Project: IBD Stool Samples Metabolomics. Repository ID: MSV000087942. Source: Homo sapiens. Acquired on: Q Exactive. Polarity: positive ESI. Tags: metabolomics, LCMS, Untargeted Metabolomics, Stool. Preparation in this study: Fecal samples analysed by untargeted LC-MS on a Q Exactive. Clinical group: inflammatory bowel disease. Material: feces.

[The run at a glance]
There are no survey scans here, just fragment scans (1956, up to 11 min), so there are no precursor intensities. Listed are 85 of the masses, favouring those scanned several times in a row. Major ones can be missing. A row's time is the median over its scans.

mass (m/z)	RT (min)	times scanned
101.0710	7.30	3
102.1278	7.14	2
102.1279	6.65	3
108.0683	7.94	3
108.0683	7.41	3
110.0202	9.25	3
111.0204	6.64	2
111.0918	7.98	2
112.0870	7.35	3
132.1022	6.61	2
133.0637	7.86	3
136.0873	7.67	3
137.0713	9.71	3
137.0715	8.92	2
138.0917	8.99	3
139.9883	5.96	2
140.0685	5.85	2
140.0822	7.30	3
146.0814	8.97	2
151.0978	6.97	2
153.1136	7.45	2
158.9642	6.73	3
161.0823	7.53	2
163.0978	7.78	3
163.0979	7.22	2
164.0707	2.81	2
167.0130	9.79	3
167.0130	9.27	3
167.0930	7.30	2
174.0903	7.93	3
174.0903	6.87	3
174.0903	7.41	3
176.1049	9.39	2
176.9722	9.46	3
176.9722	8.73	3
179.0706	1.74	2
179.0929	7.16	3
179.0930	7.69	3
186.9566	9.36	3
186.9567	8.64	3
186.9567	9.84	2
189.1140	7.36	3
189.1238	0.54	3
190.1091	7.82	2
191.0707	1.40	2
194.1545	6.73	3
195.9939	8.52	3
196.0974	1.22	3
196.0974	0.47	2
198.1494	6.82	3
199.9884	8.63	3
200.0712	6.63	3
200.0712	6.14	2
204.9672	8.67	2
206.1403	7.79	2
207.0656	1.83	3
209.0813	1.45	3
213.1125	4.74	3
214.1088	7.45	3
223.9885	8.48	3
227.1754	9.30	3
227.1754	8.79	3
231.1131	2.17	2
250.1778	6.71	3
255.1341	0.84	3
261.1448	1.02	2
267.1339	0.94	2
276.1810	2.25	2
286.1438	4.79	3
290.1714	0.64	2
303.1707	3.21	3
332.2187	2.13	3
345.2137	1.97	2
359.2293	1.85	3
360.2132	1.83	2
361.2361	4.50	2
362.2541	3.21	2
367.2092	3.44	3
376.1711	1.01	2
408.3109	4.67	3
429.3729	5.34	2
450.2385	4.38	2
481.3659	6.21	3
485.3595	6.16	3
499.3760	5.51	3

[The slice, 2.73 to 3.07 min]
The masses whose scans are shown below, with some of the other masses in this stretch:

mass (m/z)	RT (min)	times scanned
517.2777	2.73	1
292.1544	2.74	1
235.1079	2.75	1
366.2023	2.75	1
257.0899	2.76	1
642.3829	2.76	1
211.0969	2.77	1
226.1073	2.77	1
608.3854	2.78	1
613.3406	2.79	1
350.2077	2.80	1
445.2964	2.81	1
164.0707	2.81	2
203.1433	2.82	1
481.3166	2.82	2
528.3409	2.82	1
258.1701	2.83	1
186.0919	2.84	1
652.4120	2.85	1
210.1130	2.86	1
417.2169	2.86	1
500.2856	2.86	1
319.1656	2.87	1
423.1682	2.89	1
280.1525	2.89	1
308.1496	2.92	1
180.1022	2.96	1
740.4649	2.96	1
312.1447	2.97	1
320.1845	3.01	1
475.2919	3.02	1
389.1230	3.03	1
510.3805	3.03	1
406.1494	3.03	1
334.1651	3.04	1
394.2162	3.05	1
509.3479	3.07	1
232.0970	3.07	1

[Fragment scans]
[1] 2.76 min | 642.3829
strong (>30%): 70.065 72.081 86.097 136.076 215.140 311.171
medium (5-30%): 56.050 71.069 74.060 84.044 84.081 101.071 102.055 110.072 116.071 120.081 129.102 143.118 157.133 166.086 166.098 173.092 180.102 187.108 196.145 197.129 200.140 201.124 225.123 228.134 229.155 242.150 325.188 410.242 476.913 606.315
Ion C29H52N7O9+, likely [M+H]+ of C29H51N7O9; structure open.
Peaks: 56.050 C3H6N+; 70.065 C4H8N+; 72.081 C4H10N+; 74.060 C3H8NO+; 84.044 C4H6NO+; 84.081 C5H10N+; 86.097 C5H12N+; 101.071 C4H9N2O+; 102.055 C4H8NO2+; 110.072 C5H8N3+; 116.071 C5H10NO2+; 120.081 C8H10N+; 129.102 C6H13N2O+; 136.076 C8H10NO+; 143.118 C7H15N2O+; 157.133 C8H17N2O+; 166.086 C9H12NO2+; 166.098 C8H12N3O+; 173.092 C7H13N2O3+; 180.102 C10H14NO2+; 187.108 C8H15N2O3+; 196.145 C10H18N3O+; 197.129 C10H17N2O2+; 200.140 C9H18N3O2+; 201.124 C9H17N2O3+; 215.140 C10H19N2O3+; 225.123 C11H17N2O3+; 228.134 C10H18N3O3+; 229.155 C11H21N2O3+; 242.150 C11H20N3O3+; 325.188 C15H25N4O4+

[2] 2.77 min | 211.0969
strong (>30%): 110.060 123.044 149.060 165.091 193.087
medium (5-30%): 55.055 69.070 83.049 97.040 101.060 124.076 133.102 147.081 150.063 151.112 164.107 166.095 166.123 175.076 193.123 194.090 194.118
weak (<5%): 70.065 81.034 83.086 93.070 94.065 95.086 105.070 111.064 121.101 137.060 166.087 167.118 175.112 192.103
Ion C11H15O4+, likely [M+H]+ of C11H14O4; structure open.
Ranked candidates for C11H14O4 [M+H]+: O=C(O)CCCCc1cc(O)cc(O)c1 0.42; 5-34DiHydroxyPhenylValeric acid, O=C(O)CCCCc1ccc(O)c(O)c1 0.08; not listed 0.50
Peaks: 55.055 C4H7+; 69.070 C5H9+; 81.034 C5H5O+; 83.049 C5H7O+; 93.070 C7H9+; 95.086 C7H11+; 101.060 C5H9O2+; 121.101 C9H13+ (C2H2O4 lost); 123.044 C7H7O2+ (C4H8O2 lost); 133.102 C10H13+ (CH2O4 lost); 137.060 C8H9O2+ (C3H6O2 lost); 147.081 C10H11O+ (CH2O2 + H2O lost); 149.060 C9H9O2+ (C2H6O2 lost); 165.091 C10H13O2+ (CH2O2 lost); 175.076 C11H11O2+ (2 H2O lost); 193.087 C11H13O3+ (H2O lost)

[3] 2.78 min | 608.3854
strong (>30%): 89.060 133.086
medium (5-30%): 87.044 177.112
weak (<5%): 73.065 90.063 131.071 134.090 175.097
Level 3: C26H54O14 | [M+NH4]+ | HO-PEG13-OH or isomer | C(COCCOCCOCCOCCOCCOCCOCCOCCOCCOCCO)OCCOCCO.
Peaks: 73.065 C4H9O+; 87.044 C4H7O2+; 89.060 C4H9O2+; 133.086 C6H13O3+; 177.112 C8H17O4+

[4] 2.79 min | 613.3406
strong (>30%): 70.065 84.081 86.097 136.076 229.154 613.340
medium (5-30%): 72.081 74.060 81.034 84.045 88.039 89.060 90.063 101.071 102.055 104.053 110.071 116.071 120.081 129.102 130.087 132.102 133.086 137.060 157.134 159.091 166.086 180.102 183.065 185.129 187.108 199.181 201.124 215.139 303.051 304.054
Elutes with scan 3, and the two masses fit one molecule, C26H54O14, as [M+NH4]+ there and [M+Na]+ here. Going by this scan only: By mass alone: 157.134 C8H17N2O+, 137.060 C8H9O2+, 136.076 C8H10NO+, 133.086 C6H13O3+, 132.102 C6H14NO2+, 130.087 C6H12NO2+, 129.102 C6H13N2O+, 120.081 C8H10N+, 116.071 C5H10NO2+, 110.071 C5H8N3+, 102.055 C4H8NO2+, 101.071 C4H9N2O+, 89.060 C4H9O2+, 88.039 C3H6NO2+, 86.097 C5H12N+, 84.081 C5H10N+, 84.045 C4H6NO+, 81.034 C5H5O+, 74.060 C3H8NO+, 72.081 C4H10N+, 70.065 C4H8N+.

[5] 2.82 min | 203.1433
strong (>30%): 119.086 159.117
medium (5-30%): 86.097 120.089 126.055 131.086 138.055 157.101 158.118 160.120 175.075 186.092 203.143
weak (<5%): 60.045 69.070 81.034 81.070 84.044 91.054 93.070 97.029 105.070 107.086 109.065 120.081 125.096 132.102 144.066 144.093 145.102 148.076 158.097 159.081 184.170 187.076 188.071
Ion formula C14H19O+; adduct and structure open.
Peaks: 69.070 C5H9+; 91.054 C7H7+; 105.070 C8H9+ (C6H10O lost); 107.086 C8H11+ (C6H8O lost); 119.086 C9H11+ (C5H8O lost); 131.086 C10H11+ (C4H8O lost); 157.101 C12H13+ (C2H6O lost); 159.117 C12H15+ (C2H4O lost); 203.143 C14H19O+ (precursor)

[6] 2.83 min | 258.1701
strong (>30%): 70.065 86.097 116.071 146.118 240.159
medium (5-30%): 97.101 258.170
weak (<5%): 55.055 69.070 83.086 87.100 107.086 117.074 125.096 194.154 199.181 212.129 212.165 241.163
Ion formula C13H24NO4+; adduct and structure open. Class: Carboxylic acids and derivatives.
Peaks: 55.055 C4H7+; 69.070 C5H9+; 70.065 C4H8N+; 86.097 C5H12N+; 97.101 C7H13+; 116.071 C5H10NO2+; 125.096 C8H13O+; 146.118 C7H16NO2+; 240.159 C13H22NO3+ (H2O lost); 258.170 C13H24NO4+ (precursor)

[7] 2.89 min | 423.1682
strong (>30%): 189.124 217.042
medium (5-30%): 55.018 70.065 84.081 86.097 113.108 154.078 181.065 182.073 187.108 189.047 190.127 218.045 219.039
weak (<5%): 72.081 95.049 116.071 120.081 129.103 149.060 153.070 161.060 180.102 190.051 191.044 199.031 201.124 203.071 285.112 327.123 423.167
By mass alone: 113.108 C6H13N2+, 86.097 C5H12N+, 84.081 C5H10N+, 70.065 C4H8N+, 55.018 C3H3O+. Tentative formulas, best first: C21H28ClN2O5+ 0.20.

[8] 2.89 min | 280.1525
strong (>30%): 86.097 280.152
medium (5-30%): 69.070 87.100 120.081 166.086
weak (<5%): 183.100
Ion formula C13H23NNaO4+; adduct and structure open. Class: Carboxylic acids and derivatives. This ion alone may not settle the call.
Peaks: 69.070 C5H9+; 86.097 C5H12N+; 120.081 C8H10N+; 166.086 C9H12NO2+; 280.152 C13H23NNaO4+ (precursor)

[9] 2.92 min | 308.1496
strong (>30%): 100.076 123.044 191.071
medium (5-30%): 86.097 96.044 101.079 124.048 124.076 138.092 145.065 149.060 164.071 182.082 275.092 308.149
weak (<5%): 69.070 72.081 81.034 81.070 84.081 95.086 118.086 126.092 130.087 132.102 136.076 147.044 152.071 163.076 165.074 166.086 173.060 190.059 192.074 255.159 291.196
Ion formula C16H22NO5+; adduct and structure open.
Peaks: 72.081 C4H10N+; 81.070 C6H9+; 86.097 C5H12N+; 96.044 C5H6NO+; 100.076 C5H10NO+; 118.086 C5H12NO2+; 123.044 C7H7O2+; 124.076 C7H10NO+; 130.087 C6H12NO2+; 138.092 C8H12NO+; 145.065 C10H9O+; 147.044 C9H7O2+; 149.060 C9H9O2+; 152.071 C8H10NO2+; 163.076 C10H11O2+; 164.071 C9H10NO2+; 182.082 C9H12NO3+; 191.071 C11H11O3+; 308.149 C16H22NO5+ (precursor)

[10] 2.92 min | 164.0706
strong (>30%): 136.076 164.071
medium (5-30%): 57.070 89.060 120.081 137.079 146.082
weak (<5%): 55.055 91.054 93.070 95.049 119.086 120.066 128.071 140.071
Ion formula C9H10NO2+; adduct and structure open.
Peaks: 55.055 C4H7+; 120.081 C8H10N+ (CO2 lost); 136.076 C8H10NO+ (CO lost); 164.071 C9H10NO2+ (precursor)

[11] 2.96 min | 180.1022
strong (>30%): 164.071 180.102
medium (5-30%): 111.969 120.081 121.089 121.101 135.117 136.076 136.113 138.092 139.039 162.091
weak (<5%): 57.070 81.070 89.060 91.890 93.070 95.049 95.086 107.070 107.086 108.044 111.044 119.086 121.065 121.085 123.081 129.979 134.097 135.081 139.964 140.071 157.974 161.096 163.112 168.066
Ion formula C10H14NO2+; adduct and structure open.
Peaks: 81.070 C6H9+ (C4H5NO2 lost); 93.070 C7H9+ (C3H5NO2 lost); 95.049 C6H7O+ (C4H7NO lost); 107.086 C8H11+ (C2H3NO2 lost); 111.044 C6H7O2+ (C4H7N lost); 120.081 C8H10N+ (C2H4O2 lost); 121.065 C8H9O+ (C2H5NO lost); 121.089 C8H11N+•; 121.101 C9H13+ (CHNO2 lost); 123.081 C8H11O+ (C2H3NO lost); 134.097 C9H12N+ (CH2O2 lost); 135.081 C9H11O+ (CH3NO lost); 136.076 C8H10NO+ (C2H4O lost); 136.113 C9H14N+ (CO2 lost); 138.092 C8H12NO+ (C2H2O lost); 140.071 C7H10NO2+ (C3H4 lost); 162.091 C10H12NO+ (H2O lost); 164.071 C9H10NO2+ (CH4 lost); 180.102 C10H14NO2+ (precursor)

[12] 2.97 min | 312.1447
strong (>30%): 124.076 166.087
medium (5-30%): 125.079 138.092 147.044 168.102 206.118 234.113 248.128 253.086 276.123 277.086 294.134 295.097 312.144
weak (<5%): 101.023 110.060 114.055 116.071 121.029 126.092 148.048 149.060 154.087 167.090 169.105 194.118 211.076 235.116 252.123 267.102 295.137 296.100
Ion C15H22NO6+, likely [M+H]+ of C15H21NO6; structure open.
Peaks: 124.076 C7H10NO+; 138.092 C8H12NO+; 147.044 C9H7O2+; 166.087 C9H12NO2+; 168.102 C9H14NO2+; 206.118 C12H16NO2+; 234.113 C13H16NO3+ (C2H6O3 lost); 248.128 C14H18NO3+ (CH2O2 + H2O lost); 276.123 C15H18NO4+ (2 H2O lost); 294.134 C15H20NO5+ (H2O lost); 312.144 C15H22NO6+ (precursor)

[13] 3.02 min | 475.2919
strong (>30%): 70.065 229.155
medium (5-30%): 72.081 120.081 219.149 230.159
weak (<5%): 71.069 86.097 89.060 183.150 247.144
Ion formula C25H39N4O5+; adduct and structure open. Class: Polypeptides.
Peaks: 70.065 C4H8N+; 72.081 C4H10N+; 120.081 C8H10N+; 219.149 C13H19N2O+; 229.155 C11H21N2O3+

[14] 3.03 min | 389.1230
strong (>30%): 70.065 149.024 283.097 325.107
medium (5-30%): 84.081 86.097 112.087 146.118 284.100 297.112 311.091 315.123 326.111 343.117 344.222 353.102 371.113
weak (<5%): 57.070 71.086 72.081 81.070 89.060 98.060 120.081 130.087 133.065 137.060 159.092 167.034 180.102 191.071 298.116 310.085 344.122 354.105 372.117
Precursor loses H2O to 371.113, 2 H2O to 353.102, CH2O2 to 343.117, CH2O2 + H2O to 325.107. By mass alone: 146.118 C7H16NO2+, 112.087 C5H10N3+, 86.097 C5H12N+, 84.081 C5H10N+, 70.065 C4H8N+. Tentative formulas, best first: C12H25N2O10S+ 0.10.

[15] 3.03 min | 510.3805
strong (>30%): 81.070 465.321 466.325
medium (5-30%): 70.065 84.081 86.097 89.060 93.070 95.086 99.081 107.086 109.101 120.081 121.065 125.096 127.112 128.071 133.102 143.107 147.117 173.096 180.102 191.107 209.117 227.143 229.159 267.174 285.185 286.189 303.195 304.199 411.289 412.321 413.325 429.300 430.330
By mass alone: 147.117 C11H15+, 143.107 C8H15O2+, 133.102 C10H13+, 128.071 C6H10NO2+, 127.112 C8H15O+, 125.096 C8H13O+, 121.065 C8H9O+, 120.081 C8H10N+, 109.101 C8H13+, 107.086 C8H11+, 99.081 C6H11O+, 95.086 C7H11+, 93.070 C7H9+, 89.060 C4H9O2+, 86.097 C5H12N+, 84.081 C5H10N+, 81.070 C6H9+, 70.065 C4H8N+.

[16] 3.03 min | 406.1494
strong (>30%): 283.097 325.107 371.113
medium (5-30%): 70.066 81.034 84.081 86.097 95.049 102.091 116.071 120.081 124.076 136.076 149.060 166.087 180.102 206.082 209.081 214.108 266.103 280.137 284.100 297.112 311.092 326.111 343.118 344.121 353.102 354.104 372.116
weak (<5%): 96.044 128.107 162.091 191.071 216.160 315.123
Ion C20H24NO8+, likely [M+NH4]+ of C20H20O8; structure open.
Peaks: 81.034 C5H5O+; 95.049 C6H7O+; 149.060 C9H9O2+; 162.091 C10H12NO+; 166.087 C9H12NO2+; 180.102 C10H14NO2+; 191.071 C11H11O3+; 206.082 C11H12NO3+; 209.081 C11H13O4+; 214.108 C10H16NO4+; 266.103 C13H16NO5+; 283.097 C17H15O4+; 297.112 C18H17O4+; 311.092 C18H15O5+; 315.123 C18H19O5+ (C2H5NO3 lost); 325.107 C19H17O5+; 343.118 C19H19O6+ (CH5NO2 lost); 353.102 C20H17O6+ (2 H2O + NH3 lost); 371.113 C20H19O7+ (H2O + NH3 lost)

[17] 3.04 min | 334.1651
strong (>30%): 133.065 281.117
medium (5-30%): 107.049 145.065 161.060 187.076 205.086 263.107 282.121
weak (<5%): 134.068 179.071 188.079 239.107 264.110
Ion C18H24NO5+, likely [M+NH4]+ of C18H20O5; structure open.
Peaks: 107.049 C7H7O+; 133.065 C9H9O+; 145.065 C10H9O+; 161.060 C10H9O2+; 187.076 C12H11O2+; 205.086 C12H13O3+; 239.107 C16H15O2+; 263.107 C18H15O2+; 281.117 C18H17O3+ (2 H2O + NH3 lost)

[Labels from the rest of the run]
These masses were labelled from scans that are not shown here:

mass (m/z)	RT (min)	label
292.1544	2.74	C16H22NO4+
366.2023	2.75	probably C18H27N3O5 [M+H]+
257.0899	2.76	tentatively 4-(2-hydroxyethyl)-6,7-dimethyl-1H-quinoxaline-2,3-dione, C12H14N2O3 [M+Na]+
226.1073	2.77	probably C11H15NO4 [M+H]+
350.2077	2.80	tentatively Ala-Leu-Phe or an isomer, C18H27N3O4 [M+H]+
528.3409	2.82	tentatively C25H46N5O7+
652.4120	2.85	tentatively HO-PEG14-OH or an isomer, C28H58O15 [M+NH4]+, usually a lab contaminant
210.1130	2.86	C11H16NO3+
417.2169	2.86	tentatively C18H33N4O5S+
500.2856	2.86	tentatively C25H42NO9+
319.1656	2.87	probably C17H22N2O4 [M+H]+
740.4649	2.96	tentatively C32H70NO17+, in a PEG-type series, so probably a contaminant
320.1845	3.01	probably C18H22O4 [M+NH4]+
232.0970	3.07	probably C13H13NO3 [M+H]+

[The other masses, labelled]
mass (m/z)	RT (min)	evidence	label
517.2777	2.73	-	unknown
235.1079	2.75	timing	probably [M+H]+ of the molecule that gives 257.0899 (C12H14N2O3)
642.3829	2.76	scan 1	probably C29H51N7O9 [M+H]+
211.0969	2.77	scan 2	probably C11H14O4 [M+H]+
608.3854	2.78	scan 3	tentatively HO-PEG13-OH or an isomer, C26H54O14 [M+NH4]+, usually a lab contaminant
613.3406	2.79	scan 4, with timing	probably [M+Na]+ of the molecule that gives 608.3854 (tentatively HO-PEG13-OH or an isomer), usually a lab contaminant
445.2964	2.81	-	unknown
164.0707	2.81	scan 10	C9H10NO2+
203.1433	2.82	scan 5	C14H19O+
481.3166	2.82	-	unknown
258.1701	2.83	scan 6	C13H24NO4+
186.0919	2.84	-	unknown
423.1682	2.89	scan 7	unknown
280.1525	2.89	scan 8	probably C13H23NNaO4+
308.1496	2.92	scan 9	C16H22NO5+
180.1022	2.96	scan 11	C10H14NO2+
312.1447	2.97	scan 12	probably C15H21NO6 [M+H]+
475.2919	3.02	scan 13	C25H39N4O5+
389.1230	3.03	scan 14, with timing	probably [M+H]+ of the molecule that gives 406.1494 (C20H20O8)
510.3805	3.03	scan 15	unknown
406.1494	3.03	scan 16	probably C20H20O8 [M+NH4]+
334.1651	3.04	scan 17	probably C18H20O5 [M+NH4]+
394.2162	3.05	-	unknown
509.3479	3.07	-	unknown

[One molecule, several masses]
- At 2.76 min, 2 masses probably come from one molecule, tentatively 4-(2-hydroxyethyl)-6,7-dimethyl-1H-quinoxaline-2,3-dione (C12H14N2O3): 257.0899 [M+Na]+ and 235.1079 [M+H]+.
- At 2.78 min, 2 masses probably come from one molecule, tentatively HO-PEG13-OH or an isomer (C26H54O14), usually a lab contaminant: 608.3854 [M+NH4]+ and 613.3406 [M+Na]+.
- At 3.03 min, 2 masses probably come from one molecule, C20H20O8: 406.1494 [M+NH4]+ and 389.1230 [M+H]+.